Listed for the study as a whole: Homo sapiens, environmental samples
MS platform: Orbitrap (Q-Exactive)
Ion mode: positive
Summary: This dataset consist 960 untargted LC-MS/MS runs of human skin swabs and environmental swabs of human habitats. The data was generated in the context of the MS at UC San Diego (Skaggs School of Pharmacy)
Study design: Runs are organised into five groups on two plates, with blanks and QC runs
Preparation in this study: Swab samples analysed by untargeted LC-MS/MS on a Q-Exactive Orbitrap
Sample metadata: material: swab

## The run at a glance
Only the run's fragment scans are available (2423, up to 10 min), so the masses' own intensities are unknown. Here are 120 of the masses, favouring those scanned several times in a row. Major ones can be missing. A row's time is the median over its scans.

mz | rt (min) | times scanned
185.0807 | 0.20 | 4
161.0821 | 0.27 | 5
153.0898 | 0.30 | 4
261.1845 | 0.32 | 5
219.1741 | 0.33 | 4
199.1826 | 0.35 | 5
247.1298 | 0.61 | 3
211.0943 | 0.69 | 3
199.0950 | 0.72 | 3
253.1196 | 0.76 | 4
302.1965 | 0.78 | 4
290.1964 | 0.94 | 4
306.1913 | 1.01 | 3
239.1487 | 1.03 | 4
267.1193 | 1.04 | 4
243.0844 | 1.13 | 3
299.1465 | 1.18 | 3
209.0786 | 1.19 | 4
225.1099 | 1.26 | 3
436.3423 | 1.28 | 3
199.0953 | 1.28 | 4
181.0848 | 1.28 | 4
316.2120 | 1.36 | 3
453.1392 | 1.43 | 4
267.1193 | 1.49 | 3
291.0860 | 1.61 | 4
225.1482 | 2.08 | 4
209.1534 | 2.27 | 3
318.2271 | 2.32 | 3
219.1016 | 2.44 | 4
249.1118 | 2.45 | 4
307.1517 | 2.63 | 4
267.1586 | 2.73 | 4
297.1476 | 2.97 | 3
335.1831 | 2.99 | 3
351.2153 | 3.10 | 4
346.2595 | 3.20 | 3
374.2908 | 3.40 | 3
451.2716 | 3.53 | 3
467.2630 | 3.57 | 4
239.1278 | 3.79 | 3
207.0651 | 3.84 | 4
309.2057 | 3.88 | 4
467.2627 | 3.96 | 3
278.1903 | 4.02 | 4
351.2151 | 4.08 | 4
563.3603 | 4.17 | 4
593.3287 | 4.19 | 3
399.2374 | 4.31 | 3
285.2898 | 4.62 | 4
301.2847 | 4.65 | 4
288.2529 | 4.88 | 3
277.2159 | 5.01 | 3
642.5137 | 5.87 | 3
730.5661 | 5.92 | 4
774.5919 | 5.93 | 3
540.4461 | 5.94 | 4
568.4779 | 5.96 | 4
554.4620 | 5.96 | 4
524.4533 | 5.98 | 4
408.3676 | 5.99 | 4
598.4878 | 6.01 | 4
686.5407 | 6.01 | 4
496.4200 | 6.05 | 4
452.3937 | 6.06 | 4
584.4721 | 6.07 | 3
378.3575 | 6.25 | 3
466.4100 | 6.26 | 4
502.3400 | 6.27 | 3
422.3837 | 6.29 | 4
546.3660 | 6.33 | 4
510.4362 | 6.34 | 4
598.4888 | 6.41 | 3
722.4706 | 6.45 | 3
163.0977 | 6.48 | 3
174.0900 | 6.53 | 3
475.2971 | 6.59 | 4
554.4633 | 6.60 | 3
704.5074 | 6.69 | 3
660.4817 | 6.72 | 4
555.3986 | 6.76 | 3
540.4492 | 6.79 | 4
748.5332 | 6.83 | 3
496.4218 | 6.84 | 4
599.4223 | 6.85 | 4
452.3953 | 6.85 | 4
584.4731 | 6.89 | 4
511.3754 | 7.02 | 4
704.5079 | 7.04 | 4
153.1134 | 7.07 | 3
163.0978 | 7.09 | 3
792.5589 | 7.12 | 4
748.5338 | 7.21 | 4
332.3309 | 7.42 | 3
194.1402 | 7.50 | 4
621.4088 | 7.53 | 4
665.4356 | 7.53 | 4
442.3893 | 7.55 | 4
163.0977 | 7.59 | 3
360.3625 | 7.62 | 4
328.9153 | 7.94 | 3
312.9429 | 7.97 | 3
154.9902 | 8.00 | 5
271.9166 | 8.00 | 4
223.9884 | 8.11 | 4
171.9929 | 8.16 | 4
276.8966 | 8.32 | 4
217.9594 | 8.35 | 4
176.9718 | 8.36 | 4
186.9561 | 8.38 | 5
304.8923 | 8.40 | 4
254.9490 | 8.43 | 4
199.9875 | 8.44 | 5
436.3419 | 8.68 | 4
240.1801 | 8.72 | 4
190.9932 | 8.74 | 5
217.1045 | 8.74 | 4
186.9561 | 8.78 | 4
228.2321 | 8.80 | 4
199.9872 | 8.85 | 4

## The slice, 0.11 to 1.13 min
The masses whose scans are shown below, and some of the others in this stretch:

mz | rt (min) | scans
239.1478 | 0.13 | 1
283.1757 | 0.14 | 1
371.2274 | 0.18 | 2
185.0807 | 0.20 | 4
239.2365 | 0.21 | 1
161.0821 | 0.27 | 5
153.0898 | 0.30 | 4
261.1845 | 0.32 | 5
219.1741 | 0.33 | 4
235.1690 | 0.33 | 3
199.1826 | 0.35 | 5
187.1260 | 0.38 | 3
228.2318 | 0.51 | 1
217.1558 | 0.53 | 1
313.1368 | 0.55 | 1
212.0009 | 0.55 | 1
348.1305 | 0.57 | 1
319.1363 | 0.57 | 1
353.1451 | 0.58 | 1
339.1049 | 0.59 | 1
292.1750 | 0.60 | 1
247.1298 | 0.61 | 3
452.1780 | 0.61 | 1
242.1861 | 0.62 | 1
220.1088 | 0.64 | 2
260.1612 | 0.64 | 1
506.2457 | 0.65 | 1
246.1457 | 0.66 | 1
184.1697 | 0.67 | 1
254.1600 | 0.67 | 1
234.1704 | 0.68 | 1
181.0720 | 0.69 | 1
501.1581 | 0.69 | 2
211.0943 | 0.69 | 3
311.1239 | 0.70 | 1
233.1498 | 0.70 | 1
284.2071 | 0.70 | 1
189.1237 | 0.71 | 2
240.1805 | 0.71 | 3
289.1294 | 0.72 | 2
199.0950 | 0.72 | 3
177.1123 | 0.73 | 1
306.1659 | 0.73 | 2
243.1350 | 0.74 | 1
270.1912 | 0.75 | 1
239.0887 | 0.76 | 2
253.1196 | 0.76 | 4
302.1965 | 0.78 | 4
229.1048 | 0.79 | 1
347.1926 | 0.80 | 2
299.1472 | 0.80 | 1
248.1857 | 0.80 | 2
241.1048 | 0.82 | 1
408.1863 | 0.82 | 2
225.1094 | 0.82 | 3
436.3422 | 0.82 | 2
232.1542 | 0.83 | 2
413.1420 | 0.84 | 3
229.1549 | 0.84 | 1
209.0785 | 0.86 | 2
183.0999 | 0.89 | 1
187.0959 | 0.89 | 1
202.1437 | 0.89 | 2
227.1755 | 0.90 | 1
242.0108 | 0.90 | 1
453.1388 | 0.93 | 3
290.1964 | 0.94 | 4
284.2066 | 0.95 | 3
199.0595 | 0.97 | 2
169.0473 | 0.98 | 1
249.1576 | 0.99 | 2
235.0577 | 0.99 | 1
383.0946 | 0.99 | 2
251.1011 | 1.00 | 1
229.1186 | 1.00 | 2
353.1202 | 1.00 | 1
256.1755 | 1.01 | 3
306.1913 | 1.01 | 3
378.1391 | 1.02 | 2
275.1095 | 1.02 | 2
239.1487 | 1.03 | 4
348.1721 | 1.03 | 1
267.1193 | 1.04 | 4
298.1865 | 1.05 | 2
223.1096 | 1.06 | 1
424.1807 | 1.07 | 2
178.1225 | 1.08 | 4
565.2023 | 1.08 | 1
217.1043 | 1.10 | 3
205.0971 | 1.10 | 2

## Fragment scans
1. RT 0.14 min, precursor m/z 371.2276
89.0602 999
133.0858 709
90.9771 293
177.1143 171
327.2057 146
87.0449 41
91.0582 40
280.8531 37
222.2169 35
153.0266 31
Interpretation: Tentative formulas, best first: C16H35O9+, score 0.49. Fragments with one fitting formula: 89.0602 C4H9O2+. Often a marker: 89.0602 (polyethylene glycol unit); isomers are possible.

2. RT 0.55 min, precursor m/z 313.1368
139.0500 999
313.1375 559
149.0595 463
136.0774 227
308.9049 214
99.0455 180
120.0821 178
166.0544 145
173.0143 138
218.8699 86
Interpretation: No confident match or formula.

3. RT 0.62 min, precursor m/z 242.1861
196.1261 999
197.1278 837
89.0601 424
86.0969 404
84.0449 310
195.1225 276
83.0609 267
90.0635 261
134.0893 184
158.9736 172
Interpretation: Tentative composition C12H24N3O2+. This spectrum alone may not be enough to confirm it.

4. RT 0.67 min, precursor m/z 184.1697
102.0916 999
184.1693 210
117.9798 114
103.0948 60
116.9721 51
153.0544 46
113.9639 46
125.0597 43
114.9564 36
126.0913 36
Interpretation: C11H22NO+; most likely C11H21NO as [M+H]+. No structure assigned.
Assigned peaks:
- m/z 184.1693 C11H22NO+ (precursor)
- m/z 102.0916 C5H12NO+ (loss of C6H10)

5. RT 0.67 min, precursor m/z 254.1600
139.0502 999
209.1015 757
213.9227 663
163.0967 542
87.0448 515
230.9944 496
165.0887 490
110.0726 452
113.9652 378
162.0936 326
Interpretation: The ion is C10H24NO6+. A better scan would help confirm this.

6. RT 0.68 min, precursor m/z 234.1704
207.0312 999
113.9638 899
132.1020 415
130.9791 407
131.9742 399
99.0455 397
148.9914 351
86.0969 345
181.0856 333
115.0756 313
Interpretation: Tentative composition C11H24NO4+. A better scan would help confirm this. Much of the strong signal is not assigned to this ion.

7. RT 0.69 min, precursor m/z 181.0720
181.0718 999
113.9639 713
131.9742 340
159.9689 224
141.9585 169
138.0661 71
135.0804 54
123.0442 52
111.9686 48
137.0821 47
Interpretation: Tentative composition C7H9N4O2+. Much of the strong signal is not assigned to this ion.

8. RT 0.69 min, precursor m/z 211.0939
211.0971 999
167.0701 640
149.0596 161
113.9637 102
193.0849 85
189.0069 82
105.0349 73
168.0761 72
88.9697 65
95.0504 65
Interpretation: No annotation.

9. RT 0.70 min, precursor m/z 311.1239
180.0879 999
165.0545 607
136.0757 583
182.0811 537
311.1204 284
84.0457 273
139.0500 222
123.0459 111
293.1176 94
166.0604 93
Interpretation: The ion is C14H19N2O6+. A better scan would help confirm this.
Assigned peaks:
- m/z 311.1204 C14H19N2O6+ (precursor)
- m/z 182.0811 C9H12NO3+
- m/z 165.0545 C9H9O3+
- m/z 139.0500 C6H7N2O2+
- m/z 136.0757 C8H10NO+

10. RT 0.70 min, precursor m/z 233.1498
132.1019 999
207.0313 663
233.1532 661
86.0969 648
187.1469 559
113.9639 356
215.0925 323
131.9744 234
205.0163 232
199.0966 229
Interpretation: Fragments with one fitting formula: 86.0969 C5H12N+. Often a marker: 86.0969 (leucine or isoleucine immonium); isomers are possible.

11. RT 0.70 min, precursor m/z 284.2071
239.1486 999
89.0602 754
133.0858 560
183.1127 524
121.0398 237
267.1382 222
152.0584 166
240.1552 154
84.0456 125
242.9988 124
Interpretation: C12H30NO6+; most likely C12H26O6 as [M+NH4]+. No structure assigned. A better scan would help confirm this.
Candidates for C12H26O6 [M+NH4]+, with the chance of each:
- 3,6,9,12,15-Pentaoxaheptadecan-1-ol, CCOCCOCCOCCOCCOCCO 0.49
- other 0.51
Assigned peaks:
- m/z 239.1486 C10H23O6+ (loss of C2H7N)
- m/z 89.0602 C4H9O2+

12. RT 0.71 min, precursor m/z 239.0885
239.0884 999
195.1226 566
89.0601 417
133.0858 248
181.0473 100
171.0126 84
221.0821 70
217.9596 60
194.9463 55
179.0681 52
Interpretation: The ion is C10H16NaO5+. A better scan would help confirm this.

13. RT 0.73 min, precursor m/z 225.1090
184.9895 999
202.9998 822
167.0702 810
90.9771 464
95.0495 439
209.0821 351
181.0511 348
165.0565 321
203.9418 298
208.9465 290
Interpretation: No confident match or formula.

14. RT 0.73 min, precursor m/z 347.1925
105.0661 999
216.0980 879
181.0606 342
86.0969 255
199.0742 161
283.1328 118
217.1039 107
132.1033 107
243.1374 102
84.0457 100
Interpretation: C14H27N4O6+; most likely C14H26N4O6 as [M+H]+. No structure assigned.
Assigned peaks:
- m/z 216.0980 C8H14N3O4+
- m/z 199.0742 C11H9N3O+•
- m/z 181.0606 C8H9N2O3+
- m/z 105.0661 C3H9N2O2+
- m/z 86.0969 C5H12N+

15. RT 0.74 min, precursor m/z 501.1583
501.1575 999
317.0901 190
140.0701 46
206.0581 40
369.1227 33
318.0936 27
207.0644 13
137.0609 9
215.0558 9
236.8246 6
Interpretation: Tentative composition C20H30NaO13+. A better scan would help confirm this.

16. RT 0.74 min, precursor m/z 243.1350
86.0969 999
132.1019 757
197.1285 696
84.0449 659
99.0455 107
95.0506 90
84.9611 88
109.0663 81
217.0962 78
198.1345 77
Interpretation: Tentative composition C11H19N2O4+. A better scan would help confirm this.
Candidates for C11H18N2O4 [M+H]+, with the chance of each:
- 3-(5-butan-2-yl-3,6-dioxopiperazin-2-yl)propanoic acid, CCC(C)C1NC(=O)C(CCC(=O)O)NC1=O 0.05
- PyroglutamylIsoleucine, CCC(C)C(NC(=O)C1CCC(=O)N1)C(=O)O 0.04
- Pyroglutamylleucine, CC(C)CC(NC(=O)C1CCC(=O)N1)C(=O)O 0.03
- other 0.88
Assigned peaks:
- m/z 197.1285 C10H17N2O2+ (loss of CH2O2)
- m/z 132.1019 C6H14NO2+
- m/z 86.0969 C5H12N+
- m/z 84.0449 C4H6NO+

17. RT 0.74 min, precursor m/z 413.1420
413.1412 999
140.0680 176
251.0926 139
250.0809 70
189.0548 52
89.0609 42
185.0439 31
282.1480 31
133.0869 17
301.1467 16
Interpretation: C17H26NaO10+; most likely C17H26O10 as [M+Na]+. No structure assigned. A better scan would help confirm this.
Candidates for C17H26O10 [M+Na]+, with the chance of each:
- COc1cc(CC(O)CO)cc(OC)c1OC1OC(CO)C(O)C(O)C1O 0.40
- other 0.60
Assigned peaks:
- m/z 413.1412 C17H26NaO10+ (precursor)
- m/z 251.0926 C13H15O5+
- m/z 250.0809 C11H15NaO5+•
- m/z 189.0548 C11H9O3+
- m/z 185.0439 C8H9O5+

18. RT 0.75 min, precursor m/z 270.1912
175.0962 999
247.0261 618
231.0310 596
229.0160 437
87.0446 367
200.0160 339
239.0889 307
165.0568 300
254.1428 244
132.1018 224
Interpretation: Tentative composition C11H28NO6+. A better scan would help confirm this. Much of the strong signal is not assigned to this ion.

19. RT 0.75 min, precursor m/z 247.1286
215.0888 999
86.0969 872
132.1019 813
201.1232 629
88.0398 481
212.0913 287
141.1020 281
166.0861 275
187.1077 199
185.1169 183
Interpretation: Losses from the precursor: H2O + NH3 to 212.0913, CH2O2 to 201.1232, C2H4O2 to 187.1077. Fragments with one fitting formula: 88.0398 C3H6NO2+, 86.0969 C5H12N+. Often a marker: 86.0969 (leucine or isoleucine immonium); isomers are possible.

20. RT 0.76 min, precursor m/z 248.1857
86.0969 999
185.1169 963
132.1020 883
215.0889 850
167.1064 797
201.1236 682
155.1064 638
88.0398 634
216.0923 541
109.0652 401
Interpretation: Tentative composition C12H26NO4+.

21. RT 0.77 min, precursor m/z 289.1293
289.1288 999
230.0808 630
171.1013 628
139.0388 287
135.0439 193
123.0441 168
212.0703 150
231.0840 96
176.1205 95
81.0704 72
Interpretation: C14H17N4O3+; most likely C14H16N4O3 as [M+H]+. No structure assigned.
Assigned peaks:
- m/z 289.1288 C14H17N4O3+ (precursor)
- m/z 230.0808 C13H12NO3+ (loss of CH5N3)
- m/z 212.0703 C13H10NO2+ (loss of CH7N3O)
- m/z 176.1205 C12H16O+•
- m/z 139.0388 C7H7O3+
- m/z 135.0439 C8H7O2+
- m/z 123.0441 C7H7O2+
- m/z 81.0704 C6H9+

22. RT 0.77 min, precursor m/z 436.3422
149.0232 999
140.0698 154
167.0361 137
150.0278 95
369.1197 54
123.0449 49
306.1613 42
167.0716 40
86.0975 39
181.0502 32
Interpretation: C26H46NO4+; most likely C26H42O4 as [M+NH4]+. No structure assigned.
Candidates for C26H42O4 [M+NH4]+, with the chance of each:
- Dinonyl phthalate, CCCCCCCCCOC(=O)c1ccccc1C(=O)OCCCCCCCCC 0.10
- dinonan-2-yl benzene-1,3-dicarboxylate, CCCCCCCC(C)OC(=O)c1cccc(C(=O)OC(C)CCCCCCC)c1 0.03
- Di(2,6-dimethyl-4-heptyl) phthalate, CC(C)CC(CC(C)C)OC(=O)c1ccccc1C(=O)OC(CC(C)C)CC(C)C 0.03
- other 0.84
Assigned peaks:
- m/z 149.0232 C8H5O3+
- m/z 123.0449 C7H7O2+

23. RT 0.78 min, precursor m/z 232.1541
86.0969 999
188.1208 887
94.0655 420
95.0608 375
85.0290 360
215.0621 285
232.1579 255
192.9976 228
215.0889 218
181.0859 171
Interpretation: The ion is C11H22NO4+. Much of the strong signal is not assigned to this ion.

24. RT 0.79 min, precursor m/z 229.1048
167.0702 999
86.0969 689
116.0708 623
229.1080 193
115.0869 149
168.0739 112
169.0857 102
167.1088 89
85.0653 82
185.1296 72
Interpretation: Fragments with one fitting formula: 86.0969 C5H12N+, 85.0653 C5H9O+. Often a marker: 86.0969 (leucine or isoleucine immonium); isomers are possible.

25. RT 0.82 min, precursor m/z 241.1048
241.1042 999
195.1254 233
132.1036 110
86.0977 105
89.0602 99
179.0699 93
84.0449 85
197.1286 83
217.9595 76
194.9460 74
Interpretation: Fragments with one fitting formula: 89.0602 C4H9O2+, 84.0449 C4H6NO+. Often a marker: 89.0602 (polyethylene glycol unit), 84.0449 (glutamate or glutamine fragment); isomers are possible.

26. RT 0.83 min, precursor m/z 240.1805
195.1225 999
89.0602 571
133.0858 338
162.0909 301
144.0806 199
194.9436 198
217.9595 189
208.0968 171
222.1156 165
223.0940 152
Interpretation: The ion is C10H26NO5+. A better scan would help confirm this.

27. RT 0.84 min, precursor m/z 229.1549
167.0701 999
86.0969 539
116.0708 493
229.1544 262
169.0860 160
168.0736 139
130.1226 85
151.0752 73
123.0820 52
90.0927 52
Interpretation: C11H21N2O3+; most likely C11H20N2O3 as [M+H]+. No structure assigned. A better scan would help confirm this.
Candidates for C11H20N2O3 [M+H]+, with the chance of each:
- Leucylproline, CC(C)CC(N)C(=O)N1CCCC1C(=O)O 0.09
- H-Ile-Pro-OH, CCC(C)C(N)C(=O)N1CCCC1C(=O)O 0.03
- other 0.88
Assigned peaks:
- m/z 229.1544 C11H21N2O3+ (precursor)
- m/z 169.0860 C9H13O3+ (loss of C2H8N2)
- m/z 151.0752 C9H11O2+
- m/z 130.1226 C7H16NO+ (loss of C4H5NO2)
- m/z 116.0708 C5H10NO2+
- m/z 86.0969 C5H12N+

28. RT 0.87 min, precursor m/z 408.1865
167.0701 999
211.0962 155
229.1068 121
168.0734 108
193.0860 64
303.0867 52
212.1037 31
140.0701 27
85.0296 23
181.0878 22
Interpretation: Comes out with scan 17, and together they fit one molecule, C17H26O10, as [M+Na]+ there and [M+NH4]+ here. Tentatively COc1cc(CC(O)CO)cc(OC)c1OC1OC(CO)C(O)C(O)C1O or a related isomer (C17H26O10, [M+NH4]+).
Assigned peaks:
- m/z 229.1068 C11H17O5+
- m/z 211.0962 C11H15O4+
- m/z 193.0860 C11H13O3+
- m/z 167.0701 C9H11O3+

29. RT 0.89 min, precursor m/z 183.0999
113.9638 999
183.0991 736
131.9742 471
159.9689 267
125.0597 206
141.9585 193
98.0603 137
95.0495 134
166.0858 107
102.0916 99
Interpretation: Tentative composition C6H11N6O+. A better scan would help confirm this. Much of the strong signal is not assigned to this ion.

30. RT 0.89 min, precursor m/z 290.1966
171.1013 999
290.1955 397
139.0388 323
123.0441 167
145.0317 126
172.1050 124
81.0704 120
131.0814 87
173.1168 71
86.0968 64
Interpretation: Fragments with one fitting formula: 86.0968 C5H12N+, 81.0704 C6H9+.

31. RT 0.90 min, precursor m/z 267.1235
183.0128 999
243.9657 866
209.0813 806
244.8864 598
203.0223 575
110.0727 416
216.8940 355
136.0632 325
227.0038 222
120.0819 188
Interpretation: Unassigned.

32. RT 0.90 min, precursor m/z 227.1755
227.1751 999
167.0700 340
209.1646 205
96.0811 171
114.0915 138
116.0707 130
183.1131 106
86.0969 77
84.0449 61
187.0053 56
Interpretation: The ion is C12H23N2O2+. A better scan would help confirm this.
Assigned peaks:
- m/z 227.1751 C12H23N2O2+ (precursor)
- m/z 209.1646 C12H21N2O+ (loss of H2O)
- m/z 183.1131 C9H15N2O2+ (loss of C3H8)
- m/z 116.0707 C5H10NO2+
- m/z 114.0915 C6H12NO+
- m/z 96.0811 C6H10N+
- m/z 86.0969 C5H12N+
- m/z 84.0449 C4H6NO+

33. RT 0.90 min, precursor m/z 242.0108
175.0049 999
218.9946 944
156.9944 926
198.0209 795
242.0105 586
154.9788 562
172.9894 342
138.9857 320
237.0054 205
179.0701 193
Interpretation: Probably not a sample metabolite as such: iron adduct ion, FeC8H12NO4+.

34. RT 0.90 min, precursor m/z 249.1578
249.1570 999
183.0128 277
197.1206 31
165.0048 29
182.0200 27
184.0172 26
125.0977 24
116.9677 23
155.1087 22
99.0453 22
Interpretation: Tentative composition C12H22N2NaO2+. A better scan would help confirm this.

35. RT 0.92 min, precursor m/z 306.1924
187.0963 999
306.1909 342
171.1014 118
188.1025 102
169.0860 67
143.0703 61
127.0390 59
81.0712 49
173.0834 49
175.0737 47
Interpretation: Tentative formulas, best first: C14H28NO6+, score 0.08.

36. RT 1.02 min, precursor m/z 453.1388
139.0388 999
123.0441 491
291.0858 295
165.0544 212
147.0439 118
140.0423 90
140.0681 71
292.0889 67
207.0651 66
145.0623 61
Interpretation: Tentatively Catechin 7-O-glucopyranoside, OCC1OC(Oc2cc(O)c3c(c2)OC(c2ccc(O)c(O)c2)C(O)C3)C(O)C(O)C1O or a related isomer (C21H24O11, [M+H]+).
Assigned peaks:
- m/z 291.0858 C15H15O6+
- m/z 207.0651 C11H11O4+
- m/z 165.0544 C9H9O3+
- m/z 147.0439 C9H7O2+
- m/z 139.0388 C7H7O3+
- m/z 123.0441 C7H7O2+

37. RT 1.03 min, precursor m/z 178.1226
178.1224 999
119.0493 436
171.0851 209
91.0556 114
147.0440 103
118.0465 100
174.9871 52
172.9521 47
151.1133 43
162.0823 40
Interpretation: The ion is C11H16NO+.

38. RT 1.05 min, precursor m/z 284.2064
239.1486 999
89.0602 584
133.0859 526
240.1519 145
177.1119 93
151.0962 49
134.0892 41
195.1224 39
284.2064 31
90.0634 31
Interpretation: Tentatively 3,6,9,12,15-Pentaoxaheptadecan-1-ol, CCOCCOCCOCCOCCOCCO (C12H26O6, [M+NH4]+). Likely class: Organooxygen compounds.
Candidates for C12H26O6 [M+NH4]+, with the chance of each:
- 3,6,9,12,15-Pentaoxaheptadecan-1-ol, CCOCCOCCOCCOCCOCCO 0.55
- other 0.45
Assigned peaks:
- m/z 284.2064 C12H30NO6+ (precursor)
- m/z 239.1486 C10H23O6+ (loss of C2H7N)
- m/z 151.0962 C6H15O4+
- m/z 89.0602 C4H9O2+

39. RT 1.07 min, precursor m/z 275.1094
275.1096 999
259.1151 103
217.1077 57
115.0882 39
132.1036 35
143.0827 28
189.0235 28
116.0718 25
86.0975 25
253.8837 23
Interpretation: Not annotated.

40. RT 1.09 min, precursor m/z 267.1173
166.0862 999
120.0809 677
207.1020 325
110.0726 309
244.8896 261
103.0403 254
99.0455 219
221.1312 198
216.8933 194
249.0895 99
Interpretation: Fragments with one fitting formula: 120.0809 C8H10N+. Often a marker: 120.0809 (phenylalanine immonium); isomers are possible.

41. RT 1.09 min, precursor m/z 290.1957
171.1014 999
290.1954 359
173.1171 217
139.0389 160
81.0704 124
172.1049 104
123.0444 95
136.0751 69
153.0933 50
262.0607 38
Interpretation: Tentative composition C14H28NO5+. A better scan would help confirm this.
Assigned peaks:
- m/z 290.1954 C14H28NO5+ (precursor)
- m/z 173.1171 C9H17O3+
- m/z 171.1014 C9H15O3+
- m/z 139.0389 C7H7O3+
- m/z 136.0751 C8H10NO+
- m/z 123.0444 C7H7O2+
- m/z 81.0704 C6H9+

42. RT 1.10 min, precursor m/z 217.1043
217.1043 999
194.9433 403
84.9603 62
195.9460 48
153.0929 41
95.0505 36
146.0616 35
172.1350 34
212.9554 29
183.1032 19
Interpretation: Likely inorganic or metal-containing ion. A better scan would help confirm this.

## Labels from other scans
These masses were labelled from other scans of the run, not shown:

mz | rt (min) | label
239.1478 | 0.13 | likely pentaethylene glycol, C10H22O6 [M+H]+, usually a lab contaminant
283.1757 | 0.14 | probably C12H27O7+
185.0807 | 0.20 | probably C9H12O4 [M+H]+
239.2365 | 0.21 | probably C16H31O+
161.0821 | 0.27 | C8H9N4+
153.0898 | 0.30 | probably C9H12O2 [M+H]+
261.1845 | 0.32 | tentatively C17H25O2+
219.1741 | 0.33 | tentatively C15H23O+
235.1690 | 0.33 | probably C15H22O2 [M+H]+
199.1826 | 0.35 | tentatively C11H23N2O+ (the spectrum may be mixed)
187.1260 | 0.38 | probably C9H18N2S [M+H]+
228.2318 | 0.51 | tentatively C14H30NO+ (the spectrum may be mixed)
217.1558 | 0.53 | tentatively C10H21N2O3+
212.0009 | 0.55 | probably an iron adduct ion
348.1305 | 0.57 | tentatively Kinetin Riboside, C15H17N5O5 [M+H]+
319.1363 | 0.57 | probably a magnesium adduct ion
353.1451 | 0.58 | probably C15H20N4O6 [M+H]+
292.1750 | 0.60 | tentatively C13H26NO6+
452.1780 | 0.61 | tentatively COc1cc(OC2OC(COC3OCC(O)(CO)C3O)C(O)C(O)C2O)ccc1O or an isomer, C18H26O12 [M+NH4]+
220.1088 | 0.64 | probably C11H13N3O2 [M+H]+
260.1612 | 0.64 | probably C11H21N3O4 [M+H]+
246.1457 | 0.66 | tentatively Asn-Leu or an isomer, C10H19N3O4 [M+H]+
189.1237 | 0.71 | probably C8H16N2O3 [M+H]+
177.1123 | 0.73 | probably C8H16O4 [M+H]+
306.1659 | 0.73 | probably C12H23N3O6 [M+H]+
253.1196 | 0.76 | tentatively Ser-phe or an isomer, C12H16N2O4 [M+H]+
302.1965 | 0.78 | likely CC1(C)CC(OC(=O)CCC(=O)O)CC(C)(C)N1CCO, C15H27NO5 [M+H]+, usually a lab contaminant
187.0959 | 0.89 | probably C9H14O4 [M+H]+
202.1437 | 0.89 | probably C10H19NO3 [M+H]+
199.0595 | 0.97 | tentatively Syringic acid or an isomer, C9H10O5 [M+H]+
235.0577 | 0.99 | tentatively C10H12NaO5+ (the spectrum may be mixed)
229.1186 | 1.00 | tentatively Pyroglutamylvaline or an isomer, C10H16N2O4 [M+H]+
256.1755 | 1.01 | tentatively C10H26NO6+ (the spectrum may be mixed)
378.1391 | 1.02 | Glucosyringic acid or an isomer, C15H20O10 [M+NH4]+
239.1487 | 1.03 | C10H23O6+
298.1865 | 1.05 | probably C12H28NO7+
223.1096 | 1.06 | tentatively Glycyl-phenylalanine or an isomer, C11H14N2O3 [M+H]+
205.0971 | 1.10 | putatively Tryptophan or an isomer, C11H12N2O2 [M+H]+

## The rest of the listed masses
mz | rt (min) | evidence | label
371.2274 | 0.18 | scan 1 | not assigned
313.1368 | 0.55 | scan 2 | not assigned
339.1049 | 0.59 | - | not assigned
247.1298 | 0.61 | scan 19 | not assigned
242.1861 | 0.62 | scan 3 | tentatively C12H24N3O2+
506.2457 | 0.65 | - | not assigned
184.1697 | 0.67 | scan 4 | probably C11H21NO [M+H]+
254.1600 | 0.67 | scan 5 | probably C10H24NO6+
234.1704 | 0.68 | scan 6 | tentatively C11H24NO4+ (the spectrum may be mixed)
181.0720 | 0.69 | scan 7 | tentatively C7H9N4O2+ (the spectrum may be mixed)
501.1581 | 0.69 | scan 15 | tentatively C20H30NaO13+
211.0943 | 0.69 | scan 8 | not assigned
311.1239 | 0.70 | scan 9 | probably C14H19N2O6+
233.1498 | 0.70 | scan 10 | not assigned
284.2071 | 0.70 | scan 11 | probably C12H26O6 [M+NH4]+
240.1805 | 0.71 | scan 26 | probably C10H26NO5+
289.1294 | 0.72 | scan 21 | probably C14H16N4O3 [M+H]+
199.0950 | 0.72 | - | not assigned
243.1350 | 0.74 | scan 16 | tentatively C11H19N2O4+
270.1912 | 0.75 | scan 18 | tentatively C11H28NO6+ (the spectrum may be mixed)
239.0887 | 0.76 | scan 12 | probably C10H16NaO5+
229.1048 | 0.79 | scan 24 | not assigned
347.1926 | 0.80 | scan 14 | probably C14H26N4O6 [M+H]+
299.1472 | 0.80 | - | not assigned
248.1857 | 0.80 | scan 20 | tentatively C12H26NO4+
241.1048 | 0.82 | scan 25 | not assigned
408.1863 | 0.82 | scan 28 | tentatively COc1cc(CC(O)CO)cc(OC)c1OC1OC(CO)C(O)C(O)C1O or an isomer, C17H26O10 [M+NH4]+
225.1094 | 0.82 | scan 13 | not assigned
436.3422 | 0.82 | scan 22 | probably C26H42O4 [M+NH4]+
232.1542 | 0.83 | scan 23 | probably C11H22NO4+ (the spectrum may be mixed)
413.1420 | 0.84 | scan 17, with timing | probably [M+Na]+ of the molecule that gives 408.1863 (tentatively COc1cc(CC(O)CO)cc(OC)c1OC1OC(CO)C(O)C(O)C1O or an isomer)
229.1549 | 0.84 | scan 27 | probably C11H20N2O3 [M+H]+
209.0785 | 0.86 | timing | probably [M+Na]+ of the molecule that gives 187.0959 (C9H14O4)
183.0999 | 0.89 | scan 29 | tentatively C6H11N6O+ (the spectrum may be mixed)
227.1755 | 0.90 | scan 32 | probably C12H23N2O2+
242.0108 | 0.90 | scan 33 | probably an iron adduct ion
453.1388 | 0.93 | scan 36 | tentatively Catechin 7-O-glucopyranoside or an isomer, C21H24O11 [M+H]+
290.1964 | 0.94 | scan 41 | tentatively C14H28NO5+
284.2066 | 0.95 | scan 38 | tentatively 3,6,9,12,15-Pentaoxaheptadecan-1-ol, C12H26O6 [M+NH4]+, usually a lab contaminant
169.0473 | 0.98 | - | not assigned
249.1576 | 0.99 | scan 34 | tentatively C12H22N2NaO2+
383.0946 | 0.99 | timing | probably [M+Na]+ of the molecule that gives 378.1391 (Glucosyringic acid or an isomer)
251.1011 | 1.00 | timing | probably [M+Na]+ of the molecule that gives 229.1186 (tentatively Pyroglutamylvaline or an isomer)
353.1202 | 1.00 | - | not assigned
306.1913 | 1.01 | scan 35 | not assigned
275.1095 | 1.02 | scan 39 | not assigned
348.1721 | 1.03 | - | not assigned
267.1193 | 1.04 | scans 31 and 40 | not assigned
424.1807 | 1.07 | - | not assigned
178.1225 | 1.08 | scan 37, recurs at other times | probably C11H16NO+ (perhaps background, or a peak's tail)
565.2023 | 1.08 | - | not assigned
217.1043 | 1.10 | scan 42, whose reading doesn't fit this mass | not assigned

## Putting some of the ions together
- At 0.82 min, 2 masses probably come from one molecule, tentatively COc1cc(CC(O)CO)cc(OC)c1OC1OC(CO)C(O)C(O)C1O or an isomer (C17H26O10): 408.1863 [M+NH4]+ and 413.1420 [M+Na]+.
- At 0.89 min, 2 masses probably come from one molecule, C9H14O4: 187.0959 [M+H]+ and 209.0785 [M+Na]+.
- At 1.00 min, 2 masses probably come from one molecule, tentatively Pyroglutamylvaline or an isomer (C10H16N2O4): 229.1186 [M+H]+ and 251.1011 [M+Na]+.
- At 1.02 min, 2 masses probably come from one molecule, Glucosyringic acid or an isomer (C15H20O10): 378.1391 [M+NH4]+ and 383.0946 [M+Na]+.